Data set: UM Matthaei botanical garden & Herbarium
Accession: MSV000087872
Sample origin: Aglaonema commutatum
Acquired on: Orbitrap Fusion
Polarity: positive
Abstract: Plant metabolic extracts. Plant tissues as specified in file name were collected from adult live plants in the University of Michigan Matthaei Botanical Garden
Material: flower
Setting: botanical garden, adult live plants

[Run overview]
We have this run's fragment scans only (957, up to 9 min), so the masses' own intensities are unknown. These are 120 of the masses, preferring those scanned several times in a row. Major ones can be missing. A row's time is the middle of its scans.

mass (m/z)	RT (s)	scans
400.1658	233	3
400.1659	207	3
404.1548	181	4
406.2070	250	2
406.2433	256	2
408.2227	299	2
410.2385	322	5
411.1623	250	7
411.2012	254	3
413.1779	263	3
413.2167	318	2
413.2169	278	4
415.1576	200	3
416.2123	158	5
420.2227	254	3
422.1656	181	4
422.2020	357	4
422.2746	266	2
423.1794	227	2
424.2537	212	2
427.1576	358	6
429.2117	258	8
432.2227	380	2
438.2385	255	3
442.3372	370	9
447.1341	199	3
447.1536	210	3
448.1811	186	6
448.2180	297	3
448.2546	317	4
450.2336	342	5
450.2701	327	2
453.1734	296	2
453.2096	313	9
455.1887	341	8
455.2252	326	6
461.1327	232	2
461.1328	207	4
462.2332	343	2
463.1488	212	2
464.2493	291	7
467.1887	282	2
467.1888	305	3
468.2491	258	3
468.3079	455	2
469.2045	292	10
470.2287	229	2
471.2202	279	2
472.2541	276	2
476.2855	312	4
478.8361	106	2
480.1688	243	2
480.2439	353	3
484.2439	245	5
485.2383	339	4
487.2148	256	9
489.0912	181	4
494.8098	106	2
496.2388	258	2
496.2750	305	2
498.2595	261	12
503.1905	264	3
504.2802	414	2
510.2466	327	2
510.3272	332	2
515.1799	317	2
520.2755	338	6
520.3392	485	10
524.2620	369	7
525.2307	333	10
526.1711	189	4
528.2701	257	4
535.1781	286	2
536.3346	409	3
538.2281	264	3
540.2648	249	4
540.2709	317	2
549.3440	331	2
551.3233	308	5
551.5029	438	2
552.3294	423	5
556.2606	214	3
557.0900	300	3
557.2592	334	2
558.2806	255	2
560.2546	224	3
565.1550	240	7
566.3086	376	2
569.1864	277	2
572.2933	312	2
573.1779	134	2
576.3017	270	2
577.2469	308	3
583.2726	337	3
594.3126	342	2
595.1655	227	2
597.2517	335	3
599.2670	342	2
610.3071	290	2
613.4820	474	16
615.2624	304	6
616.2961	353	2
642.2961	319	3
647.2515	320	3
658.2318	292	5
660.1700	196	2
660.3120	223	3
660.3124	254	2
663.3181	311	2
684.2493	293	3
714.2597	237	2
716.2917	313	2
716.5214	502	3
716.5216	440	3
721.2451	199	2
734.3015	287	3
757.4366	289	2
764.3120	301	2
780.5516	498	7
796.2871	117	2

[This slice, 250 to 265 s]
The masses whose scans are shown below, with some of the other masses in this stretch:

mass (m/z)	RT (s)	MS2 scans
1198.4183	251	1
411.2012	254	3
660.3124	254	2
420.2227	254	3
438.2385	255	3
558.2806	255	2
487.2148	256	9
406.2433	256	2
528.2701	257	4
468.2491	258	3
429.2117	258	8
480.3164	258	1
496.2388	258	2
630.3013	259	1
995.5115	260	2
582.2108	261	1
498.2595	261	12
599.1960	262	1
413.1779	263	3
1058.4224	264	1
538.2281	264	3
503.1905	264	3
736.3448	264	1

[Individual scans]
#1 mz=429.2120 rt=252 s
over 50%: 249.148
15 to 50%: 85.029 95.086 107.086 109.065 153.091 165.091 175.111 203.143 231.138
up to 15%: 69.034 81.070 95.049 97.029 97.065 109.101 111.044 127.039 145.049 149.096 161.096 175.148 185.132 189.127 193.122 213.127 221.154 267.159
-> C21H33O9+; most likely C21H32O9 as [M+H]+. No structure assigned. Confidence 0.89.
Peak assignments:
  69.034 C4H5O+
  81.070 C6H9+
  85.029 C4H5O2+
  95.049 C6H7O+
  95.086 C7H11+
  97.029 C5H5O2+
  97.065 C6H9O+
  107.086 C8H11+
  109.065 C7H9O+
  109.101 C8H13+
  111.044 C6H7O2+
  127.039 C6H7O3+
  145.049 C6H9O4+
  149.096 C10H13O+
  153.091 C9H13O2+
  161.096 C11H13O+
  165.091 C10H13O2+
  175.111 C12H15O+
  175.148 C13H19+
  185.132 C14H17+
  189.127 C13H17O+
  193.122 C12H17O2+
  203.143 C14H19O+
  213.127 C15H17O+
  221.154 C14H21O2+
  231.138 C15H19O2+
  249.148 C15H21O3+
  267.159 C15H23O4+

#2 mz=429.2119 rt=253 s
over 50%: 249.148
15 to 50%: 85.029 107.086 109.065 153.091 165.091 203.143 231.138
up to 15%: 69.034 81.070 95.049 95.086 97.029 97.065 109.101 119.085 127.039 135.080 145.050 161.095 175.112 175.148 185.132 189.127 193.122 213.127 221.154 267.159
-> C21H33O9+; most likely C21H32O9 as [M+H]+. No structure assigned. Confidence 0.89.
Peak assignments:
  69.034 C4H5O+
  81.070 C6H9+
  85.029 C4H5O2+
  95.049 C6H7O+
  95.086 C7H11+
  97.029 C5H5O2+
  97.065 C6H9O+
  107.086 C8H11+
  109.065 C7H9O+
  109.101 C8H13+
  119.085 C9H11+
  127.039 C6H7O3+
  135.080 C9H11O+
  145.050 C6H9O4+
  153.091 C9H13O2+
  161.095 C11H13O+
  165.091 C10H13O2+
  175.112 C12H15O+
  175.148 C13H19+
  185.132 C14H17+
  189.127 C13H17O+
  193.122 C12H17O2+
  203.143 C14H19O+
  213.127 C15H17O+
  221.154 C14H21O2+
  231.138 C15H19O2+
  249.148 C15H21O3+
  267.159 C15H23O4+

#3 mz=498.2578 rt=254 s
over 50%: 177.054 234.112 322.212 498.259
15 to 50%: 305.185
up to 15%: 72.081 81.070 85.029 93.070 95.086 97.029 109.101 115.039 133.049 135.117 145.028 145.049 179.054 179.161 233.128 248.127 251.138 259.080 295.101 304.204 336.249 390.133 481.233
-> C27H36N3O6+; most likely C27H35N3O6 as [M+H]+. No structure assigned. This scan alone may not settle the call. Confidence 0.90.
Candidates for C27H35N3O6 [M+H]+, with the chance of each:
  Di-feruloyl-spermidine, COc1cc(C=CC(=O)NCCCCNCCCNC(=O)C=Cc2ccc(O)c(OC)c2)ccc1O: 13%
  COc1cc(C=CC(=O)NCCCCN(CCCN)C(=O)C=Cc2ccc(O)c(OC)c2)ccc1O: 8%
  COc1cc(C=CC(=O)NCCCN(CCCCN)C(=O)C=Cc2ccc(O)c(OC)c2)ccc1O: 7%
  none of these: 72%
Peak assignments:
  72.081 C4H10N+
  93.070 C7H9+
  135.117 C10H15+
  177.054 C10H9O3+
  234.112 C13H16NO3+
  251.138 C13H19N2O3+
  305.185 C17H25N2O3+
  322.212 C17H28N3O3+
  481.233 C27H33N2O6+ (NH3 lost)
  498.259 C27H36N3O6+ precursor

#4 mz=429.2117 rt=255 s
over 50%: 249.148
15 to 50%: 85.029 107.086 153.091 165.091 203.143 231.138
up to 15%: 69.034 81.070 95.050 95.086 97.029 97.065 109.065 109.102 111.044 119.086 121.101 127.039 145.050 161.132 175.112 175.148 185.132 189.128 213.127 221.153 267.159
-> C21H33O9+; most likely C21H32O9 as [M+H]+. No structure assigned. Confidence 0.89.
Peak assignments:
  69.034 C4H5O+
  81.070 C6H9+
  85.029 C4H5O2+
  95.050 C6H7O+
  95.086 C7H11+
  97.029 C5H5O2+
  97.065 C6H9O+
  107.086 C8H11+
  109.065 C7H9O+
  109.102 C8H13+
  111.044 C6H7O2+
  119.086 C9H11+
  121.101 C9H13+
  127.039 C6H7O3+
  145.050 C6H9O4+
  153.091 C9H13O2+
  161.132 C12H17+
  165.091 C10H13O2+
  175.112 C12H15O+
  175.148 C13H19+
  185.132 C14H17+
  189.128 C13H17O+
  203.143 C14H19O+
  213.127 C15H17O+
  221.153 C14H21O2+
  231.138 C15H19O2+
  249.148 C15H21O3+
  267.159 C15H23O4+

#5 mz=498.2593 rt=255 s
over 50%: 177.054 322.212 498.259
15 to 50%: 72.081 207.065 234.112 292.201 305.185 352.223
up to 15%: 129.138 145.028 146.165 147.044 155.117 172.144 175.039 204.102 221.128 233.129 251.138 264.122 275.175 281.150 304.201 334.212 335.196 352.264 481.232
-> C27H36N3O6+; most likely C27H35N3O6 as [M+H]+. No structure assigned. Confidence 0.99.
Candidates for C27H35N3O6 [M+H]+, with the chance of each:
  Di-feruloyl-spermidine, COc1cc(C=CC(=O)NCCCCNCCCNC(=O)C=Cc2ccc(O)c(OC)c2)ccc1O: 15%
  COc1cc(C=CC(=O)NCCCCN(CCCN)C(=O)C=Cc2ccc(O)c(OC)c2)ccc1O: 9%
  COc1cc(C=CC(=O)NCCCN(CCCCN)C(=O)C=Cc2ccc(O)c(OC)c2)ccc1O: 8%
  none of these: 68%
Peak assignments:
  72.081 C4H10N+
  145.028 C9H5O2+
  147.044 C9H7O2+
  175.039 C10H7O3+
  177.054 C10H9O3+
  204.102 C12H14NO2+
  207.065 C11H11O4+
  234.112 C13H16NO3+
  251.138 C13H19N2O3+
  264.122 C14H18NO4+
  275.175 C16H23N2O2+
  292.201 C16H26N3O2+
  304.201 C17H26N3O2+
  305.185 C17H25N2O3+
  322.212 C17H28N3O3+
  334.212 C18H28N3O3+
  335.196 C18H27N2O4+
  352.223 C18H30N3O4+
  481.232 C27H33N2O6+ (NH3 lost)
  498.259 C27H36N3O6+ precursor

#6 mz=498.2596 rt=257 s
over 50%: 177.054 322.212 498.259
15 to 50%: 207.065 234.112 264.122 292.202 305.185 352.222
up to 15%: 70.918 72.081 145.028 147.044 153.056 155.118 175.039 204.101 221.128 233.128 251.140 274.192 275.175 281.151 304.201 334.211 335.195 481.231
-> C27H36N3O6+; most likely C27H35N3O6 as [M+H]+. No structure assigned. Confidence 0.99.
Candidates for C27H35N3O6 [M+H]+, with the chance of each:
  Di-feruloyl-spermidine, COc1cc(C=CC(=O)NCCCCNCCCNC(=O)C=Cc2ccc(O)c(OC)c2)ccc1O: 15%
  COc1cc(C=CC(=O)NCCCCN(CCCN)C(=O)C=Cc2ccc(O)c(OC)c2)ccc1O: 9%
  COc1cc(C=CC(=O)NCCCN(CCCCN)C(=O)C=Cc2ccc(O)c(OC)c2)ccc1O: 8%
  none of these: 68%
Peak assignments:
  72.081 C4H10N+
  145.028 C9H5O2+
  147.044 C9H7O2+
  175.039 C10H7O3+
  177.054 C10H9O3+
  204.101 C12H14NO2+
  207.065 C11H11O4+
  234.112 C13H16NO3+
  251.140 C13H19N2O3+
  264.122 C14H18NO4+
  275.175 C16H23N2O2+
  292.202 C16H26N3O2+
  304.201 C17H26N3O2+
  305.185 C17H25N2O3+
  322.212 C17H28N3O3+
  352.222 C18H30N3O4+
  498.259 C27H36N3O6+ precursor

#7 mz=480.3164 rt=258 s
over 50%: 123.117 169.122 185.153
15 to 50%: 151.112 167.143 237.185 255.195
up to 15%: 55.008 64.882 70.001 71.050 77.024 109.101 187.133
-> C23H46NO9+; most likely C23H42O9 as [M+NH4]+. No structure assigned. This scan alone may not settle the call. Confidence 0.88.
Peak assignments:
  71.050 C4H7O+
  77.024 C2H5O3+
  109.101 C8H13+
  123.117 C9H15+
  151.112 C10H15O+
  167.143 C11H19O+
  169.122 C10H17O2+
  185.153 C11H21O2+
  187.133 C10H19O3+
  237.185 C15H25O2+
  255.195 C15H27O3+

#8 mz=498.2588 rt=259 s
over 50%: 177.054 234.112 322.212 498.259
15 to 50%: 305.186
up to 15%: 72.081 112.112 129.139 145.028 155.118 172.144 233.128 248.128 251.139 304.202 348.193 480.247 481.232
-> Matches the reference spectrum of Di-feruloyl-spermidine. Formula C27H35N3O6, ion [M+H]+, structure COc1cc(C=CC(=O)NCCCCNCCCNC(=O)C=Cc2ccc(O)c(OC)c2)ccc1O. Compound class: Benzenoids > Phenols.
Peak assignments:
  145.028 C9H5O2+
  177.054 C10H9O3+ feruloyl acylium
  234.112 C13H16NO3+
  305.186 C17H25N2O3+
  322.212 C17H28N3O3+
  498.259 C27H36N3O6+ precursor

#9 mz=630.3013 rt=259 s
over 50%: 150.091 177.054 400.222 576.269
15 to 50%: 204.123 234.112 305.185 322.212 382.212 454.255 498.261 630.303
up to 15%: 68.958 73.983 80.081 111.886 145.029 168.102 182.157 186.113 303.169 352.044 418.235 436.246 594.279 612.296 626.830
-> C32H44N3O10+; most likely C32H43N3O10 as [M+H]+. No structure assigned. Confidence 0.93.
Peak assignments:
  145.029 C9H5O2+
  150.091 C9H12NO+
  168.102 C9H14NO2+
  177.054 C10H9O3+
  186.113 C9H16NO3+
  204.123 C9H18NO4+
  234.112 C13H16NO3+
  303.169 C17H23N2O3+
  305.185 C17H25N2O3+
  322.212 C17H28N3O3+
  382.212 C22H28N3O3+
  400.222 C22H30N3O4+
  436.246 C27H34NO4+
  454.255 C22H36N3O7+
  498.261 C27H36N3O6+
  576.269 C32H38N3O7+ (3 H2O lost)
  594.279 C32H40N3O8+ (2 H2O lost)
  630.303 C32H44N3O10+ precursor

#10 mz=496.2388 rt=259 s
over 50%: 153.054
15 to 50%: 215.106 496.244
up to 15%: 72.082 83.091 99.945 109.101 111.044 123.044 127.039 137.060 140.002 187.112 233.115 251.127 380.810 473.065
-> C21H38NO12+; most likely C21H34O12 as [M+NH4]+. No structure assigned. This scan alone may not settle the call. Confidence 0.83.
Peak assignments:
  109.101 C8H13+
  111.044 C6H7O2+
  123.044 C7H7O2+
  127.039 C6H7O3+
  137.060 C8H9O2+
  153.054 C8H9O3+
  187.112 C13H15O+
  215.106 C14H15O2+
  251.127 C14H19O4+
  496.244 C21H38NO12+ precursor

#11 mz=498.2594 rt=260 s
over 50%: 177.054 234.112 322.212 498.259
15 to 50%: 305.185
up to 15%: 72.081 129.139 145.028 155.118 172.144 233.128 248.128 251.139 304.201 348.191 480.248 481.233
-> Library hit: Di-feruloyl-spermidine; C27H35N3O6; [M+H]+; COc1cc(C=CC(=O)NCCCCNCCCNC(=O)C=Cc2ccc(O)c(OC)c2)ccc1O. Isomers are not excluded.
Peak assignments:
  145.028 C9H5O2+
  177.054 C10H9O3+ feruloyl acylium
  234.112 C13H16NO3+
  305.185 C17H25N2O3+
  322.212 C17H28N3O3+
  498.259 C27H36N3O6+ precursor

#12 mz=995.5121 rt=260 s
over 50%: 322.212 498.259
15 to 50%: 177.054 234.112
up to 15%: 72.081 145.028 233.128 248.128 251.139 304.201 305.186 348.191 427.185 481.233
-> Elutes with scan 8, and the two masses fit one molecule, C27H35N3O6, as [M+H]+ there and [2M+H]+ here. So this ion is probably C54H71N6O12+.
Peak assignments:
  177.054 C10H9O3+
  234.112 C13H16NO3+
  304.201 C17H26N3O2+
  305.186 C17H25N2O3+
  322.212 C17H28N3O3+
  498.259 C27H36N3O6+

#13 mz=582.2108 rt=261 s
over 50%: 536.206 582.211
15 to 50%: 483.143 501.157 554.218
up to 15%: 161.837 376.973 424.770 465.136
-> Neutral losses: CH2O2 to 536.206. Tentative formulas, best first: C34H32NO8+ 0.49. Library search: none.

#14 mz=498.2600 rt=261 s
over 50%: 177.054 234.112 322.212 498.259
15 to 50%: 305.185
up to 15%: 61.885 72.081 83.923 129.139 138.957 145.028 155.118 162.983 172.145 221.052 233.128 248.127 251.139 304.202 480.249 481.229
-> C27H35N3O6, seen as [M+H]+. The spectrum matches Di-feruloyl-spermidine, COc1cc(C=CC(=O)NCCCCNCCCNC(=O)C=Cc2ccc(O)c(OC)c2)ccc1O (MSI level 2).
Peak assignments:
  145.028 C9H5O2+
  177.054 C10H9O3+ feruloyl acylium
  234.112 C13H16NO3+
  305.185 C17H25N2O3+
  322.212 C17H28N3O3+
  498.259 C27H36N3O6+ precursor

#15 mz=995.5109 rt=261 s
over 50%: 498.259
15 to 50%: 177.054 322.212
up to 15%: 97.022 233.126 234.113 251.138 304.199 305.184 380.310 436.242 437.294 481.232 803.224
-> Elutes with scan 8, and the two masses fit one molecule, C27H35N3O6, as [M+H]+ there and [2M+H]+ here. The ion is then C54H71N6O12+.
Peak assignments:
  177.054 C10H9O3+
  234.113 C13H16NO3+
  304.199 C12H26N5O4+
  322.212 C17H28N3O3+
  498.259 C27H36N3O6+

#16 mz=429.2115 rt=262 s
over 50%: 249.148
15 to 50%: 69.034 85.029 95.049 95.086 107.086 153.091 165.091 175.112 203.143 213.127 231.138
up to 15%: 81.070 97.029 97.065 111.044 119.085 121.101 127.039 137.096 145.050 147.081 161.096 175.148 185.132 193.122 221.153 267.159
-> C21H33O9+; most likely C21H32O9 as [M+H]+. No structure assigned. Confidence 0.89.
Peak assignments:
  69.034 C4H5O+
  81.070 C6H9+
  85.029 C4H5O2+
  95.049 C6H7O+
  95.086 C7H11+
  97.029 C5H5O2+
  97.065 C6H9O+
  107.086 C8H11+
  111.044 C6H7O2+
  119.085 C9H11+
  121.101 C9H13+
  127.039 C6H7O3+
  137.096 C9H13O+
  145.050 C6H9O4+
  147.081 C10H11O+
  153.091 C9H13O2+
  161.096 C11H13O+
  165.091 C10H13O2+
  175.112 C12H15O+
  175.148 C13H19+
  185.132 C14H17+
  193.122 C12H17O2+
  203.143 C14H19O+
  213.127 C15H17O+
  221.153 C14H21O2+
  231.138 C15H19O2+
  249.148 C15H21O3+
  267.159 C15H23O4+

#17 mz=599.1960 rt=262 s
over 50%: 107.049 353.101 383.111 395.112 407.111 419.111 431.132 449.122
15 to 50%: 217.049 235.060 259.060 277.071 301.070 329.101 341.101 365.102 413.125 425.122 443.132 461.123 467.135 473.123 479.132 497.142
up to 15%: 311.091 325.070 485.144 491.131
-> [M+H]+ of C27H34O15; best candidate, uncertain: Phloretin + C-Hex, C-Hex, O=C(CCc1ccc(O)cc1)c1c(O)c(C2OC(CO)C(O)C(O)C2O)c(O)c(C2OC(CO)C(O)C(O)C2O)c1O.

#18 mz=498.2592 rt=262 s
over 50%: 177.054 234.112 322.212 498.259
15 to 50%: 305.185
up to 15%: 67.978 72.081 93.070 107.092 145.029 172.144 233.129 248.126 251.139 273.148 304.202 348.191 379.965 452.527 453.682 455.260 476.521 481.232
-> C27H35N3O6, [M+H]+: Di-feruloyl-spermidine or an isomer (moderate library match). COc1cc(C=CC(=O)NCCCCNCCCNC(=O)C=Cc2ccc(O)c(OC)c2)ccc1O.
Peak assignments:
  145.029 C9H5O2+
  177.054 C10H9O3+
  234.112 C13H16NO3+
  305.185 C17H25N2O3+
  322.212 C17H28N3O3+
  498.259 C27H36N3O6+ precursor

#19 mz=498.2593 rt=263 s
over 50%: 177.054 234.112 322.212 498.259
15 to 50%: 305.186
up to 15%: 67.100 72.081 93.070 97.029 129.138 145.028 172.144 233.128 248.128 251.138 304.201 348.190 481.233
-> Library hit: Di-feruloyl-spermidine; C27H35N3O6; [M+H]+; COc1cc(C=CC(=O)NCCCCNCCCNC(=O)C=Cc2ccc(O)c(OC)c2)ccc1O. Class: Benzenoids / Phenols.
Peak assignments:
  145.028 C9H5O2+
  177.054 C10H9O3+ feruloyl acylium
  234.112 C13H16NO3+
  305.186 C17H25N2O3+
  322.212 C17H28N3O3+
  498.259 C27H36N3O6+ precursor

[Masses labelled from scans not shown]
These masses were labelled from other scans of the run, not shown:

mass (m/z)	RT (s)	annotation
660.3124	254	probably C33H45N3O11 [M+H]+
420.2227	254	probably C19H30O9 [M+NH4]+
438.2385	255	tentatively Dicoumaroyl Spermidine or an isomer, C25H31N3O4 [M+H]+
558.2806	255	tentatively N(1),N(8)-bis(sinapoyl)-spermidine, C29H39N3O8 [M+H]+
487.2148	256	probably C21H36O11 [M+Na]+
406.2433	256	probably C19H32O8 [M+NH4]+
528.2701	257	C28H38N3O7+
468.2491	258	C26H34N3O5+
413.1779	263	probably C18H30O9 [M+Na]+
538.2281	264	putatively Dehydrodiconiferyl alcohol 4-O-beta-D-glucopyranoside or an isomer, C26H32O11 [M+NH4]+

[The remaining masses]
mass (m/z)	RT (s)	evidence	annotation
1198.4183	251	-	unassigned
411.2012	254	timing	probably [M+H-H2O]+ of the molecule that gives 429.2117 (C21H32O9)
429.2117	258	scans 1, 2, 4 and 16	probably C21H32O9 [M+H]+
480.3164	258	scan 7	probably C23H42O9 [M+NH4]+
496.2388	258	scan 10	probably C21H34O12 [M+NH4]+
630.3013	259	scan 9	probably C32H43N3O10 [M+H]+
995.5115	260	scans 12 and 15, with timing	probably [2M+H]+ of the molecule that gives 498.2595 (putatively Di-feruloyl-spermidine)
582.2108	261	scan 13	unassigned
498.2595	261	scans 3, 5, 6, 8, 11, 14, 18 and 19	putatively Di-feruloyl-spermidine, C27H35N3O6 [M+H]+
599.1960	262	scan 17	tentatively Phloretin + C-Hex, C-Hex, C27H34O15 [M+H]+
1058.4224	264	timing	probably [2M+NH4]+ of the molecule that gives 538.2281 (C26H32O11)
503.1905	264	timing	probably [M+H-H2O]+ of the molecule that gives 538.2281 (C26H32O11)
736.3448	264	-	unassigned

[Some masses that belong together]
- At 258 s, 2 masses probably come from one molecule, C21H32O9: 429.2117 [M+H]+ and 411.2012 [M+H-H2O]+.
- At 261 s, 2 masses probably come from one molecule, putatively Di-feruloyl-spermidine (C27H35N3O6): 498.2595 [M+H]+ and 995.5115 [2M+H]+.
- At 264 s, 3 masses probably come from one molecule, putatively Dehydrodiconiferyl alcohol 4-O-beta-D-glucopyranoside or an isomer (C26H32O11): 538.2281 [M+NH4]+, 503.1905 [M+H-H2O]+ and 1058.4224 [2M+NH4]+.